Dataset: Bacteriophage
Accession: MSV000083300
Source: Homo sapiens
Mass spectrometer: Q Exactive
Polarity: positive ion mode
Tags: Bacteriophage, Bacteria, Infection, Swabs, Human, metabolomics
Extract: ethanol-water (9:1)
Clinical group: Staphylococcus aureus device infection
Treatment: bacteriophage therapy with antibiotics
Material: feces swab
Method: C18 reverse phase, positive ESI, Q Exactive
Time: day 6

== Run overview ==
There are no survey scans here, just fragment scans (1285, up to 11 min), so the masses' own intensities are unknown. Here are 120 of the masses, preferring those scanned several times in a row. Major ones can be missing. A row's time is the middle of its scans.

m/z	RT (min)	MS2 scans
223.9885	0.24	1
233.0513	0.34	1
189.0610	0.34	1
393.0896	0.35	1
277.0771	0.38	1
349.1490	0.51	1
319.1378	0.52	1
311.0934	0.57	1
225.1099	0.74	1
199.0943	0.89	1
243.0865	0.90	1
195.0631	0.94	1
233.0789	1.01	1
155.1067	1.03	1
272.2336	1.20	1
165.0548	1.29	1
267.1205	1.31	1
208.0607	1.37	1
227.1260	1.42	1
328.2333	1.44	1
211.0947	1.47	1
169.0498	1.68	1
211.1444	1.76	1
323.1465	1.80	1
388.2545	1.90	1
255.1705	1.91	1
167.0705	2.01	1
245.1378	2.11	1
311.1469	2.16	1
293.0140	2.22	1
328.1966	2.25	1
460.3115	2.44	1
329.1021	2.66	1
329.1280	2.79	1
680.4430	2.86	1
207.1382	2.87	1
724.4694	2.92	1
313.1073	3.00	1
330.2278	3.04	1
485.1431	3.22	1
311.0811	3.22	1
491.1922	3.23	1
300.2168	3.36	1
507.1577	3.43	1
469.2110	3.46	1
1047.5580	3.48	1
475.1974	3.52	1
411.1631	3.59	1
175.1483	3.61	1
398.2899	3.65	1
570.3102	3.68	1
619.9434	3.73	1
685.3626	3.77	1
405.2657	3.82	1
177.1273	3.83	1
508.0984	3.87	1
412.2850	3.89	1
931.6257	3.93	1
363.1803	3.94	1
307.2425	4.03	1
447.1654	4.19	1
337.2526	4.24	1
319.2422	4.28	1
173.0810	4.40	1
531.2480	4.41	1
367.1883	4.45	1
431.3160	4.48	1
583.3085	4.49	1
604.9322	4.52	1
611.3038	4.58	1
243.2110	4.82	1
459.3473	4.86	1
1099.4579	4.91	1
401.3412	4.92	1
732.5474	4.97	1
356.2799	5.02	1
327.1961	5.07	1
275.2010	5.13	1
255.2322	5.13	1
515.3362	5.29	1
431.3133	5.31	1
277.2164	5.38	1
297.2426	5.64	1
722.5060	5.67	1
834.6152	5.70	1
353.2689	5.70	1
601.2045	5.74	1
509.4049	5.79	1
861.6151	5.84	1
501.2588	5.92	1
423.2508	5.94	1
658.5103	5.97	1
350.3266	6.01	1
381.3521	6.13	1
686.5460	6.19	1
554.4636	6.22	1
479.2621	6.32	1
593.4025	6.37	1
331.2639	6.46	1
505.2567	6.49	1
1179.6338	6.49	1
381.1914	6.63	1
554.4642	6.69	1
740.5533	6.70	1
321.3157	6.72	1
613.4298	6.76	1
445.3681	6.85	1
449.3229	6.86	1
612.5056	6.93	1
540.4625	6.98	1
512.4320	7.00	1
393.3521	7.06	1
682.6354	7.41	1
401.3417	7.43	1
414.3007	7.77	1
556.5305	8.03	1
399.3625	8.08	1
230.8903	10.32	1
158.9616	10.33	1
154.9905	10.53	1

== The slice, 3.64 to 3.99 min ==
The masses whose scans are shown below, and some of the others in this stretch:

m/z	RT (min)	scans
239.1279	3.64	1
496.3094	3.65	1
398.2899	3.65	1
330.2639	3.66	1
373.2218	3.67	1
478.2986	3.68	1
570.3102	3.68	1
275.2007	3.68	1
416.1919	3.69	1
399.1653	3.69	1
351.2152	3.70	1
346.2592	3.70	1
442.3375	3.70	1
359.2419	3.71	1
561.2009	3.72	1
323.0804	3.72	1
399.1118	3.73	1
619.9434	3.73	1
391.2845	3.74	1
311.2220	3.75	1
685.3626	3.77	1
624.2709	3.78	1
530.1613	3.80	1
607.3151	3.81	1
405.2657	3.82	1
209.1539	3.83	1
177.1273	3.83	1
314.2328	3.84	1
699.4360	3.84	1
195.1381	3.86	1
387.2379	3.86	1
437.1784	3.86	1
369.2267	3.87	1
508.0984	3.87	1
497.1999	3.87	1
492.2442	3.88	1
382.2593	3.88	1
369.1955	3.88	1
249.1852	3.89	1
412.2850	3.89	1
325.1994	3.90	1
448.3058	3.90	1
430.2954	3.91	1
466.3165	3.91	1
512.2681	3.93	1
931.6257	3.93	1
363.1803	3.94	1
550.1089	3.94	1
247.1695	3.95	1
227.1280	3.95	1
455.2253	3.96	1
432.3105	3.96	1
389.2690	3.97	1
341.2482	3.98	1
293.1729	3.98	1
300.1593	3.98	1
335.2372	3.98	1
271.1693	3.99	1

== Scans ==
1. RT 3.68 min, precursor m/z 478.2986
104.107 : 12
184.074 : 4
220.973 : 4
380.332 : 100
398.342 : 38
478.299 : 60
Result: Best ion formula, uncertain: C27H44NO4S+.
Peaks:
m/z 104.107 C5H14NO+
m/z 380.332 C27H42N+ (loss of H2O4S)
m/z 398.342 C27H44NO+ (loss of SO3)
m/z 478.299 C27H44NO4S+ (precursor)

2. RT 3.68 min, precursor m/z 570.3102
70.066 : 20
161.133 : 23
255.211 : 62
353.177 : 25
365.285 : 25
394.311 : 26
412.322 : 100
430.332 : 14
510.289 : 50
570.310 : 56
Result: Likely formula C29H47NO8S ([M+H]+, ion C29H48NO8S+). Likely class: Steroids and steroid derivatives.
Peaks:
m/z 70.066 C4H8N+
m/z 161.133 C12H17+
m/z 255.211 C19H27+
m/z 365.285 C26H37O+
m/z 394.311 C27H40NO+
m/z 412.322 C27H42NO2+
m/z 430.332 C27H44NO3+
m/z 510.289 C27H44NO6S+ (loss of C2H4O2)
m/z 570.310 C29H48NO8S+ (precursor)

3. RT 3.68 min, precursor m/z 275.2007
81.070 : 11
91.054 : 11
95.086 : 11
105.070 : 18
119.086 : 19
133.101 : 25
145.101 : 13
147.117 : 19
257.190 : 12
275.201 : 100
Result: Composition C18H27O2+; not identified further. Likely class: Fatty Acyls.
Peaks:
m/z 81.070 C6H9+
m/z 91.054 C7H7+
m/z 95.086 C7H11+
m/z 105.070 C8H9+
m/z 119.086 C9H11+
m/z 133.101 C10H13+
m/z 145.101 C11H13+
m/z 147.117 C11H15+
m/z 257.190 C18H25O+ (loss of H2O)
m/z 275.201 C18H27O2+ (precursor)

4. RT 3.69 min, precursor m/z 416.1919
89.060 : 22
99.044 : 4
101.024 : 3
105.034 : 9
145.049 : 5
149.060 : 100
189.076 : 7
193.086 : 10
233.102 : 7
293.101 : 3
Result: Likely formula C19H26O9 ([M+NH4]+, ion C19H30NO9+). Likely class: Benzene and substituted derivatives.
Possible structures for C19H26O9 [M+NH4]+ (probability):
O=C(CCC(=O)OCCOCCOC(=O)c1ccccc1)OCCOCCO (in silico): 0.21
not listed: 0.79
Peaks:
m/z 89.060 C4H9O2+
m/z 99.044 C5H7O2+
m/z 105.034 C7H5O+
m/z 145.049 C6H9O4+
m/z 149.060 C9H9O2+
m/z 189.076 C8H13O5+
m/z 193.086 C11H13O3+
m/z 233.102 C10H17O6+

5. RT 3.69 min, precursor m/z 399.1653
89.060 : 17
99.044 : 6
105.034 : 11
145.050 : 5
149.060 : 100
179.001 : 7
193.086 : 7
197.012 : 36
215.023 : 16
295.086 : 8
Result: Comes out with scan 4, and the two masses fit one molecule, C19H26O9, as [M+NH4]+ there and [M+H]+ here. So this ion is probably C19H27O9+.
Possible structures for C19H26O9 [M+H]+ (probability):
O=C(CCC(=O)OCCOCCOC(=O)c1ccccc1)OCCOCCO (in silico): 0.13
O=C(O)CCC(=O)OCCOCCOCCOCCOC(=O)c1ccccc1 (in silico): 0.03
not listed: 0.84
Peaks:
m/z 89.060 C4H9O2+
m/z 99.044 C5H7O2+
m/z 105.034 C7H5O+
m/z 145.050 C6H9O4+
m/z 149.060 C9H9O2+
m/z 193.086 C11H13O3+

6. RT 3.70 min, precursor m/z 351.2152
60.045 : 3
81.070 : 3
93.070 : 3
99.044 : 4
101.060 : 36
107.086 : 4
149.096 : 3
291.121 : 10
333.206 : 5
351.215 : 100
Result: Neutral losses: H2O to 333.206. By mass alone: 149.096 C10H13O+, 107.086 C8H11+, 101.060 C5H9O2+, 99.044 C5H7O2+, 93.070 C7H9+, 81.070 C6H9+, 60.045 C2H6NO+.

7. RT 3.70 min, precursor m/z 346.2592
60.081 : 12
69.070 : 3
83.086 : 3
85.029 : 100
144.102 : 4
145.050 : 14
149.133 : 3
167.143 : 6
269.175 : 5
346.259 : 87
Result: CAR 11:0;O, C18H35NO5, [M+H]+; acylcarnitine by its class-specific fragments.
Peaks:
m/z 60.081 C3H10N+
m/z 85.029 C4H5O2+
m/z 145.050 C6H9O4+
m/z 167.143 C11H19O+
m/z 269.175 C15H25O4+
m/z 346.259 C18H36NO5+ (precursor)

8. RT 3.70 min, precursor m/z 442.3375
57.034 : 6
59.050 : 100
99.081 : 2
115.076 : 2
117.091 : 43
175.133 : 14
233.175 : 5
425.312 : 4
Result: Likely PPG (7), CC(O)COC(C)COC(C)COC(C)COC(C)COC(C)COC(C)CO (C21H44O8, [M+NH4]+). Likely class: Organooxygen compounds.
Possible structures for C21H44O8 [M+NH4]+ (probability):
PPG (7), CC(O)COC(C)COC(C)COC(C)COC(C)COC(C)COC(C)CO: 0.86
CC(O)COCC(C)OCC(C)OCC(C)OCC(C)OCC(C)OCC(C)O: 0.03
not listed: 0.11
Peaks:
m/z 57.034 C3H5O+
m/z 59.050 C3H7O+
m/z 117.091 C6H13O2+
m/z 175.133 C9H19O3+
m/z 233.175 C12H25O4+

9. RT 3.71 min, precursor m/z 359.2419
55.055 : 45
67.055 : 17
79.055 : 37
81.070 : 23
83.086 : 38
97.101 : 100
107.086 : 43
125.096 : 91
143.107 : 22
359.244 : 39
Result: By mass alone: 143.107 C8H15O2+, 125.096 C8H13O+, 107.086 C8H11+, 97.101 C7H13+, 83.086 C6H11+, 81.070 C6H9+, 79.055 C6H7+, 67.055 C5H7+, 55.055 C4H7+.

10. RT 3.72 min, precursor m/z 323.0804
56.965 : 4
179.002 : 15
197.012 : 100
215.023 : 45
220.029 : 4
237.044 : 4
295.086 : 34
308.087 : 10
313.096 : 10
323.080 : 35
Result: Likely metal adduct ion.

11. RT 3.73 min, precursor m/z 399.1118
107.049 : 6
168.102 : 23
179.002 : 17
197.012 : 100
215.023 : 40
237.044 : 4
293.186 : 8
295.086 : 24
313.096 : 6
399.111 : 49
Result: By mass alone: 168.102 C9H14NO2+, 107.049 C7H7O+.

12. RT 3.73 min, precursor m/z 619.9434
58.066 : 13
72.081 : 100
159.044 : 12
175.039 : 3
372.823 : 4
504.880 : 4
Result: By mass alone: 72.081 C4H10N+, 58.066 C3H8N+.

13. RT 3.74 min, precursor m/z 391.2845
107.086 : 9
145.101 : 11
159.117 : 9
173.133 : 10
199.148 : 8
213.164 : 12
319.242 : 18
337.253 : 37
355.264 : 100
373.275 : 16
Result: Composition C24H39O4+; not identified further. Likely class: Steroids and steroid derivatives.
Peaks:
m/z 107.086 C8H11+
m/z 145.101 C11H13+
m/z 159.117 C12H15+
m/z 173.133 C13H17+
m/z 199.148 C15H19+
m/z 213.164 C16H21+
m/z 319.242 C24H31+
m/z 337.253 C24H33O+ (loss of 3 H2O)
m/z 355.264 C24H35O2+ (loss of 2 H2O)
m/z 373.275 C24H37O3+ (loss of H2O)

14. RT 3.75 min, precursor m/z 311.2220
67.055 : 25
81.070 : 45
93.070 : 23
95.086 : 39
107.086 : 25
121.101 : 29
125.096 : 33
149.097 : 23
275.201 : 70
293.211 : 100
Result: Composition C18H31O4+; not identified further.
Peaks:
m/z 67.055 C5H7+
m/z 81.070 C6H9+
m/z 93.070 C7H9+
m/z 95.086 C7H11+
m/z 107.086 C8H11+
m/z 121.101 C9H13+
m/z 125.096 C8H13O+
m/z 149.097 C10H13O+
m/z 275.201 C18H27O2+ (loss of 2 H2O)
m/z 293.211 C18H29O3+ (loss of H2O)

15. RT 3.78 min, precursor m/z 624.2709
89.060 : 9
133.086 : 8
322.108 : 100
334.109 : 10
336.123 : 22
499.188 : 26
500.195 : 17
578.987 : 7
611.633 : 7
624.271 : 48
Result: By mass alone: 133.086 C6H13O3+, 89.060 C4H9O2+. Formula candidates: C36H38N3O7+, score 0.22.

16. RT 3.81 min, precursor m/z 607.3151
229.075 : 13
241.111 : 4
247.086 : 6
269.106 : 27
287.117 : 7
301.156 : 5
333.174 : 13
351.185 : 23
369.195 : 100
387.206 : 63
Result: Best ion formula, uncertain: C33H43N4O7+. This scan alone may not settle the call.

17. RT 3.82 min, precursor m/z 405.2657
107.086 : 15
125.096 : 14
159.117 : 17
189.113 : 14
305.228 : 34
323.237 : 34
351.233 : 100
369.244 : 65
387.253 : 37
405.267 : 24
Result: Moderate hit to 3a-7,12-diketo-cholanic-acid, CC(CCC(=O)O)C1CCC2C3C(=O)CC4CC(O)CCC4(C)C3CC(=O)C12C; C24H36O5 as [M+H]+. The formula is firmer than the structure. Belongs to Lipids and lipid-like molecules > Steroids and steroid derivatives.
Peaks:
m/z 107.086 C8H11+
m/z 159.117 C12H15+
m/z 305.228 C23H29+
m/z 323.237 C23H31O+
m/z 351.233 C24H31O2+ (loss of 3 H2O)
m/z 369.244 C24H33O3+ (loss of 2 H2O)
m/z 387.253 C24H35O4+ (loss of H2O)
m/z 405.267 C24H37O5+ (precursor)

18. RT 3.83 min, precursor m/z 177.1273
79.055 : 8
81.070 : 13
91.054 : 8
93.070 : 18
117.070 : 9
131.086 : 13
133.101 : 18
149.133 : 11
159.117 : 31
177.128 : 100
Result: Composition C12H17O+; not identified further.
Peaks:
m/z 79.055 C6H7+ (loss of C6H10O)
m/z 81.070 C6H9+ (loss of C6H8O)
m/z 91.054 C7H7+ (loss of C5H10O)
m/z 93.070 C7H9+ (loss of C5H8O)
m/z 117.070 C9H9+ (loss of C3H8O)
m/z 131.086 C10H11+ (loss of C2H6O)
m/z 133.101 C10H13+ (loss of C2H4O)
m/z 149.133 C11H17+ (loss of CO)
m/z 159.117 C12H15+ (loss of H2O)
m/z 177.128 C12H17O+ (precursor)

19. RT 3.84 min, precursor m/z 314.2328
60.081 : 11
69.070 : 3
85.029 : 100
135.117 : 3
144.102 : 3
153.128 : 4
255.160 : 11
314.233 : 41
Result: C17H32NO4, seen as [M]+: CAR 10:1. Belongs to acylcarnitine.
Peaks:
m/z 60.081 C3H10N+
m/z 85.029 C4H5O2+
m/z 135.117 C10H15+
m/z 153.128 C10H17O+
m/z 255.160 C14H23O4+ (loss of C3H9N)
m/z 314.233 C17H32NO4+ (precursor)

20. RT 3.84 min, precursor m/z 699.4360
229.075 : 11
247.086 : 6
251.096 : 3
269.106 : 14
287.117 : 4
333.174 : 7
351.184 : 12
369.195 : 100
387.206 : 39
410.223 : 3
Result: Formula candidates: C39H65NaO7P+, score 0.15.

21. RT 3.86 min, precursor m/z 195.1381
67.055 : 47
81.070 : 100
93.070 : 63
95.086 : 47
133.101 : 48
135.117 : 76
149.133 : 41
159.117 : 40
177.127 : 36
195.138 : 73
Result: Composition C12H19O2+; not identified further.
Peaks:
m/z 67.055 C5H7+
m/z 81.070 C6H9+
m/z 93.070 C7H9+
m/z 95.086 C7H11+
m/z 133.101 C10H13+ (loss of C2H6O2)
m/z 135.117 C10H15+ (loss of C2H4O2)
m/z 149.133 C11H17+ (loss of CH2O2)
m/z 159.117 C12H15+ (loss of 2 H2O)
m/z 177.127 C12H17O+ (loss of H2O)
m/z 195.138 C12H19O2+ (precursor)

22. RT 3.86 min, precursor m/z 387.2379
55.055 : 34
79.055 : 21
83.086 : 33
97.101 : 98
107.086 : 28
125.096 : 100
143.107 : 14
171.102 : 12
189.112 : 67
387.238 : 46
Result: Composition C20H35O7+; not identified further.
Peaks:
m/z 55.055 C4H7+
m/z 79.055 C6H7+
m/z 83.086 C6H11+
m/z 97.101 C7H13+
m/z 107.086 C8H11+
m/z 125.096 C8H13O+
m/z 143.107 C8H15O2+
m/z 171.102 C9H15O3+
m/z 189.112 C9H17O4+
m/z 387.238 C20H35O7+ (precursor)

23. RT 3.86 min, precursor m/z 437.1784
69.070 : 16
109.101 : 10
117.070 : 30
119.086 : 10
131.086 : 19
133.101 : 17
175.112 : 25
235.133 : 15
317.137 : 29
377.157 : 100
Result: Neutral losses: C2H4O2 to 377.157. By mass alone: 133.101 C10H13+, 131.086 C10H11+, 119.086 C9H11+, 117.070 C9H9+, 109.101 C8H13+, 69.070 C5H9+. Formula candidates: C20H30NaO9+, score 0.35.

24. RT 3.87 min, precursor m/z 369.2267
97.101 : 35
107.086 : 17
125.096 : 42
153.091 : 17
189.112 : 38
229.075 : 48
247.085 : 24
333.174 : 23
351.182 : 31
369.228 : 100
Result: Best ion formula, uncertain: C20H33O6+. Another ion of the same compound would help confirm this.
Peaks:
m/z 97.101 C7H13+
m/z 107.086 C8H11+
m/z 125.096 C8H13O+
m/z 153.091 C9H13O2+
m/z 189.112 C9H17O4+
m/z 369.228 C20H33O6+ (precursor)

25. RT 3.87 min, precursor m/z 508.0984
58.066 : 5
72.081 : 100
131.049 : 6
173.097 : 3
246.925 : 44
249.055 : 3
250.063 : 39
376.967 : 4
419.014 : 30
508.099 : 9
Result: By mass alone: 72.081 C4H10N+, 58.066 C3H8N+. Formula candidates: C20H24NNaO11P+, score 0.50; C17H28KNO12P+, score 0.09.

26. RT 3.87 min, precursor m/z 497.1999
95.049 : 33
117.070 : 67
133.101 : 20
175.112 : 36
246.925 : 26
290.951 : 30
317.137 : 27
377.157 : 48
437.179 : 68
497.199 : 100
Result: Likely formula C22H34O11 ([M+Na]+, ion C22H34NaO11+).
Peaks:
m/z 95.049 C6H7O+
m/z 117.070 C9H9+
m/z 133.101 C10H13+
m/z 175.112 C12H15O+
m/z 317.137 C16H22NaO5+
m/z 377.157 C18H26NaO7+
m/z 437.179 C20H30NaO9+ (loss of C2H4O2)
m/z 497.199 C22H34NaO11+ (precursor)

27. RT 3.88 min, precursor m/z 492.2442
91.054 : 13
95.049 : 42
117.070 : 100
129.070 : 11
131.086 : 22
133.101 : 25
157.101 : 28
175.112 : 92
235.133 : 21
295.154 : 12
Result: Comes out with scan 26, and the two masses fit one molecule, C22H34O11, as [M+Na]+ there and [M+NH4]+ here. That would make the ion C22H38NO11+.
Peaks:
m/z 91.054 C7H7+
m/z 95.049 C6H7O+
m/z 117.070 C9H9+
m/z 129.070 C10H9+
m/z 131.086 C10H11+
m/z 133.101 C10H13+
m/z 157.101 C12H13+
m/z 175.112 C12H15O+
m/z 235.133 C14H19O3+
m/z 295.154 C16H23O5+

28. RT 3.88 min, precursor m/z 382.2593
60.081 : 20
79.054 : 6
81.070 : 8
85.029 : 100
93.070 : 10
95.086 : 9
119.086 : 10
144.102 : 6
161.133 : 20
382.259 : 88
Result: Level 3: CAR 14:3;O | C21H35NO5 | [M+H]+. The places of the oxygens and of any double bond are not determined.
Peaks:
m/z 60.081 C3H10N+
m/z 79.054 C6H7+
m/z 81.070 C6H9+
m/z 85.029 C4H5O2+
m/z 93.070 C7H9+
m/z 95.086 C7H11+
m/z 119.086 C9H11+
m/z 144.102 C7H14NO2+
m/z 161.133 C12H17+
m/z 382.259 C21H36NO5+ (precursor)

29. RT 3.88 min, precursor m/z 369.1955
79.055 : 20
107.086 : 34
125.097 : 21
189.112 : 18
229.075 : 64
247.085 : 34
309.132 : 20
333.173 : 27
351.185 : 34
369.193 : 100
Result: Neutral losses: H2O to 351.185. Formula candidates: C16H35O5P2+, score 0.51. Top candidate: [M+H]+ of C16H34O5P2. If C16H35O5P2+: assigned ions: 351.185 C16H33O4P2+, 247.085 C7H21O5P2+, 229.075 C7H19O4P2+, 125.097 C8H13O+, 107.086 C8H11+, 79.055 C6H7+.

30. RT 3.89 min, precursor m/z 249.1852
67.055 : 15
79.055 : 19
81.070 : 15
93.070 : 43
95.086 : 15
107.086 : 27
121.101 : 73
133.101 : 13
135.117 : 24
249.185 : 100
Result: Composition C16H25O2+; not identified further.
Peaks:
m/z 67.055 C5H7+
m/z 79.055 C6H7+
m/z 81.070 C6H9+
m/z 93.070 C7H9+
m/z 95.086 C7H11+
m/z 107.086 C8H11+
m/z 121.101 C9H13+
m/z 133.101 C10H13+
m/z 135.117 C10H15+
m/z 249.185 C16H25O2+ (precursor)

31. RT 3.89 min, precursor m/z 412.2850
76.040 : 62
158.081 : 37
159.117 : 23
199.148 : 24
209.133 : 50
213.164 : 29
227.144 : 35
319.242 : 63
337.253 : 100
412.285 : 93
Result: Composition C26H38NO3+; not identified further.
Peaks:
m/z 76.040 C2H6NO2+
m/z 158.081 C7H12NO3+
m/z 159.117 C12H15+
m/z 199.148 C15H19+
m/z 209.133 C16H17+
m/z 213.164 C16H21+
m/z 227.144 C16H19O+
m/z 319.242 C24H31+ (loss of C2H7NO3)
m/z 337.253 C24H33O+ (loss of C2H5NO2)
m/z 412.285 C26H38NO3+ (precursor)

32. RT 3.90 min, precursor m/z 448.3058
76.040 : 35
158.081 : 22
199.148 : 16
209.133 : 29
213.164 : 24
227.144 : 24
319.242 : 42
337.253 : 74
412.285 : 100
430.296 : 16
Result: Putatively glycocholic acid (C26H43NO6, [M+H-H2O]+): OC1CC2CC(O)CCC2(C)C2CC(O)C3(C)C(C(C)CCC(=O)NCC(=O)O)CCC3C12.
Peaks:
m/z 76.040 C2H6NO2+
m/z 158.081 C7H12NO3+ (piece *C(C)CCC(=O)NCC(=O)O)
m/z 199.148 C15H19+
m/z 209.133 C16H17+
m/z 213.164 C16H21+
m/z 227.144 C16H19O+
m/z 319.242 C24H31+
m/z 337.253 C24H33O+
m/z 412.285 C26H38NO3+ (loss of 2 H2O)
m/z 430.296 C26H40NO4+ (loss of H2O)

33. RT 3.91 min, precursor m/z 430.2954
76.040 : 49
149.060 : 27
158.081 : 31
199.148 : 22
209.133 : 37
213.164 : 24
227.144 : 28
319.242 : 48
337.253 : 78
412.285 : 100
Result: Appears at about the same time as scan 32, and the two masses fit one molecule, C26H43NO6, as [M+H-H2O]+ there and [M+H-2H2O]+ here. So this ion is probably C26H40NO4+.
Peaks:
m/z 76.040 C2H6NO2+
m/z 149.060 C9H9O2+
m/z 158.081 C7H12NO3+
m/z 199.148 C15H19+
m/z 209.133 C16H17+
m/z 213.164 C16H21+
m/z 227.144 C16H19O+
m/z 319.242 C24H31+
m/z 337.253 C24H33O+ (loss of C2H7NO3)
m/z 412.285 C26H38NO3+ (loss of H2O)

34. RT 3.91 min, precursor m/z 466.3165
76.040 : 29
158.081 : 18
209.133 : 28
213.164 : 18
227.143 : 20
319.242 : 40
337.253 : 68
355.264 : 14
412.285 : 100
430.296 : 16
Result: Elutes with scan 32, and together they fit one molecule, C26H43NO6, as [M+H-H2O]+ there and [M+H]+ here. Level 2: glycocholic acid | C26H43NO6 | [M+H]+ | C12(C)CCC(O)CC1CC(O)C1C2CC(O)C2(C)C(C(C)CCC(=O)NCC(=O)O)CCC12.
Peaks:
m/z 76.040 C2H6NO2+
m/z 158.081 C7H12NO3+ (piece *C(C)CCC(=O)NCC(=O)O)
m/z 209.133 C16H17+
m/z 213.164 C16H21+
m/z 227.143 C16H19O+
m/z 319.242 C24H31+
m/z 337.253 C24H33O+
m/z 355.264 C24H35O2+
m/z 412.285 C26H38NO3+ (loss of 3 H2O)
m/z 430.296 C26H40NO4+ (loss of 2 H2O)

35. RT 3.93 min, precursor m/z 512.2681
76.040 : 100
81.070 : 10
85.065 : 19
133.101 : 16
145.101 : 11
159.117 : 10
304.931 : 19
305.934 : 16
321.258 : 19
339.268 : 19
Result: Likely formula C26H41NO7S ([M+H]+, ion C26H42NO7S+). Likely class: Steroids and steroid derivatives.
Possible structures (probability):
CC(CCC(=O)NCC(=O)O)C1CCC2C3CC=C4CC(OS(=O)(=O)O)CCC4(C)C3CCC12C as [M+H]+: 0.27
CC(CCC(=O)NCC(=O)O)C1CCC2C3C(O)CC4CC(OS(=O)(=O)O)CCC4(C)C3CCC12C as [M+H-H2O]+: 0.05
not listed: 0.68
Peaks:
m/z 76.040 C2H6NO2+
m/z 81.070 C6H9+
m/z 85.065 C5H9O+
m/z 133.101 C10H13+
m/z 145.101 C11H13+
m/z 159.117 C12H15+
m/z 321.258 C24H33+
m/z 339.268 C24H35O+

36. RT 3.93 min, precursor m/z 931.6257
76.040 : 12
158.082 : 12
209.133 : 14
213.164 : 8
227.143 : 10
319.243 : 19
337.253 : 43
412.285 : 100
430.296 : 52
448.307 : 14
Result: Elutes with scan 32, and the two masses fit one molecule, C26H43NO6, as [M+H-H2O]+ there and [2M+H]+ here. That would make the ion C52H87N2O12+.
Peaks:
m/z 76.040 C2H6NO2+
m/z 158.082 C7H12NO3+
m/z 209.133 C16H17+
m/z 213.164 C16H21+
m/z 227.143 C16H19O+
m/z 319.243 C24H31+
m/z 337.253 C24H33O+
m/z 412.285 C26H38NO3+
m/z 430.296 C26H40NO4+
m/z 448.307 C26H42NO5+

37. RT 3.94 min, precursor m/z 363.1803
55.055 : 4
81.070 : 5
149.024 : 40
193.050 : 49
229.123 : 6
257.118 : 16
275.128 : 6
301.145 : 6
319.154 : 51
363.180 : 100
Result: Composition C20H27O6+; not identified further.
Peaks:
m/z 55.055 C4H7+
m/z 81.070 C6H9+
m/z 149.024 C8H5O3+
m/z 193.050 C10H9O4+
m/z 229.123 C15H17O2+
m/z 257.118 C16H17O3+
m/z 275.128 C16H19O4+ (loss of C4H8O2)
m/z 301.145 C18H21O4+ (loss of C2H6O2)
m/z 319.154 C18H23O5+ (loss of C2H4O)
m/z 363.180 C20H27O6+ (precursor)

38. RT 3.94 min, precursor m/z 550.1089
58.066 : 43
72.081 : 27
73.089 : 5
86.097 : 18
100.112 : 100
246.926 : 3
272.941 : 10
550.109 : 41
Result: By mass alone: 100.112 C6H14N+, 86.097 C5H12N+, 72.081 C4H10N+, 58.066 C3H8N+. Formula candidates: C22H26NNaO12P+, score 0.32.

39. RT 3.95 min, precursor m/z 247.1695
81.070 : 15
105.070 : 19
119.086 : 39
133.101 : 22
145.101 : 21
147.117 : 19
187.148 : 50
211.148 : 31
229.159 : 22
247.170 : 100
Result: Composition C16H23O2+; not identified further.
Peaks:
m/z 81.070 C6H9+
m/z 105.070 C8H9+
m/z 119.086 C9H11+
m/z 133.101 C10H13+
m/z 145.101 C11H13+
m/z 147.117 C11H15+
m/z 187.148 C14H19+ (loss of C2H4O2)
m/z 211.148 C16H19+ (loss of 2 H2O)
m/z 229.159 C16H21O+ (loss of H2O)
m/z 247.170 C16H23O2+ (precursor)

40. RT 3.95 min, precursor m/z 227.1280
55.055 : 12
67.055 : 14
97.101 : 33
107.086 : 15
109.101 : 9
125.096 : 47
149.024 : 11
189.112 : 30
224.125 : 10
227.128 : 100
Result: Composition C12H19O4+; not identified further.
Peaks:
m/z 55.055 C4H7+
m/z 67.055 C5H7+
m/z 97.101 C7H13+
m/z 107.086 C8H11+
m/z 109.101 C8H13+
m/z 125.096 C8H13O+
m/z 189.112 C9H17O4+ (loss of C3H2)
m/z 227.128 C12H19O4+ (precursor)

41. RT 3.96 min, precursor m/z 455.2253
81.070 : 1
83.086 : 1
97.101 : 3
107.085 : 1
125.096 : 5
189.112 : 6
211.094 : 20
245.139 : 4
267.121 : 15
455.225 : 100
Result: Best ion formula, uncertain: C21H36NaO9+.
Peaks:
m/z 81.070 C6H9+
m/z 83.086 C6H11+
m/z 97.101 C7H13+
m/z 107.085 C8H11+
m/z 125.096 C8H13O+
m/z 189.112 C9H17O4+
m/z 211.094 C9H16NaO4+
m/z 245.139 C12H21O5+
m/z 267.121 C12H20NaO5+
m/z 455.225 C21H36NaO9+ (precursor)

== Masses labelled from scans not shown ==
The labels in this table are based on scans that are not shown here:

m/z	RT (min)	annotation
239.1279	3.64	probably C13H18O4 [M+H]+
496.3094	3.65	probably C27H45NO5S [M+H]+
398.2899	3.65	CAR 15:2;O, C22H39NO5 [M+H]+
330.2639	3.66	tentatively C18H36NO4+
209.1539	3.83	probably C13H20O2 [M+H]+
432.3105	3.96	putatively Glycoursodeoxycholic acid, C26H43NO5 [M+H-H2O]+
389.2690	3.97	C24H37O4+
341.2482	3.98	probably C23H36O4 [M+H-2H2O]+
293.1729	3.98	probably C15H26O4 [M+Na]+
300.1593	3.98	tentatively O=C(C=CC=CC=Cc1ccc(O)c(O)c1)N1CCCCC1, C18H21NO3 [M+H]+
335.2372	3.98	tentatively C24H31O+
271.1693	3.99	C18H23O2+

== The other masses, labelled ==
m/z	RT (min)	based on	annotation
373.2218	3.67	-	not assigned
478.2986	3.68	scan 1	tentatively C27H44NO4S+
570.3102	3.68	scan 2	probably C29H47NO8S [M+H]+
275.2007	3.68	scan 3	C18H27O2+
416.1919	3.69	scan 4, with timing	probably [M+NH4]+ of the molecule that gives 399.1653 (C19H26O9)
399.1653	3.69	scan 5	probably C19H26O9 [M+H]+
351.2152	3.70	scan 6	not assigned
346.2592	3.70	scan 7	CAR 11:0;O, C18H35NO5 [M+H]+
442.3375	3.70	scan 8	likely PPG (7), C21H44O8 [M+NH4]+, usually a lab contaminant
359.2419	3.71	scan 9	not assigned
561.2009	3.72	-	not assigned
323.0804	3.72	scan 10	probably a metal adduct ion
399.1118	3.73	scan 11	not assigned
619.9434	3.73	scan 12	not assigned
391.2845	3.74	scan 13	C24H39O4+
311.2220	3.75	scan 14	C18H31O4+
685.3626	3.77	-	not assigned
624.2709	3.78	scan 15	not assigned
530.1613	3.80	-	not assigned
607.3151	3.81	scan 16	tentatively C33H43N4O7+
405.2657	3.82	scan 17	tentatively 3a-7,12-diketo-cholanic-acid or an isomer, C24H36O5 [M+H]+
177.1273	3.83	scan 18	C12H17O+
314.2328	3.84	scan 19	putatively CAR 10:1, C17H32NO4 [M]+
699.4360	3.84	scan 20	not assigned
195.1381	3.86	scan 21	C12H19O2+
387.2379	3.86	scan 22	C20H35O7+
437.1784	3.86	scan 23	not assigned
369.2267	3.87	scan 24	tentatively C20H33O6+
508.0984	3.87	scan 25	not assigned
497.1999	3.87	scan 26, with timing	probably [M+Na]+ of the molecule that gives 492.2442 (C22H34O11)
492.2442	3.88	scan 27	probably C22H34O11 [M+NH4]+
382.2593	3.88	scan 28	CAR 14:3;O, C21H35NO5 [M+H]+
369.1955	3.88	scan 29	not assigned
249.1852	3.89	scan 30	C16H25O2+
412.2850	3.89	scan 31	C26H38NO3+
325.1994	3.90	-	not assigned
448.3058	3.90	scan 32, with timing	probably [M+H-H2O]+ of the molecule that gives 466.3165 (putatively glycocholic acid)
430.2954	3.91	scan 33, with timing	probably [M+H-2H2O]+ of the molecule that gives 466.3165 (putatively glycocholic acid)
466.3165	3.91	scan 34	putatively glycocholic acid, C26H43NO6 [M+H]+
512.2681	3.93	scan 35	probably C26H41NO7S [M+H]+
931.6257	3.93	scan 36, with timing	probably [2M+H]+ of the molecule that gives 466.3165 (putatively glycocholic acid)
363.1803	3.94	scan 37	C20H27O6+
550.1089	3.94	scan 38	not assigned
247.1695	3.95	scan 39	C16H23O2+
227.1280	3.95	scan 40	C12H19O4+
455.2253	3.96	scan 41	tentatively C21H36NaO9+

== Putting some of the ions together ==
- At 3.69 min, 2 masses probably come from one molecule, C19H26O9: 399.1653 [M+H]+ and 416.1919 [M+NH4]+.
- At 3.88 min, 2 masses probably come from one molecule, C22H34O11: 492.2442 [M+NH4]+ and 497.1999 [M+Na]+.
- At 3.91 min, 4 masses probably come from one molecule, putatively glycocholic acid (C26H43NO6): 466.3165 [M+H]+, 448.3058 [M+H-H2O]+, 430.2954 [M+H-2H2O]+ and 931.6257 [2M+H]+.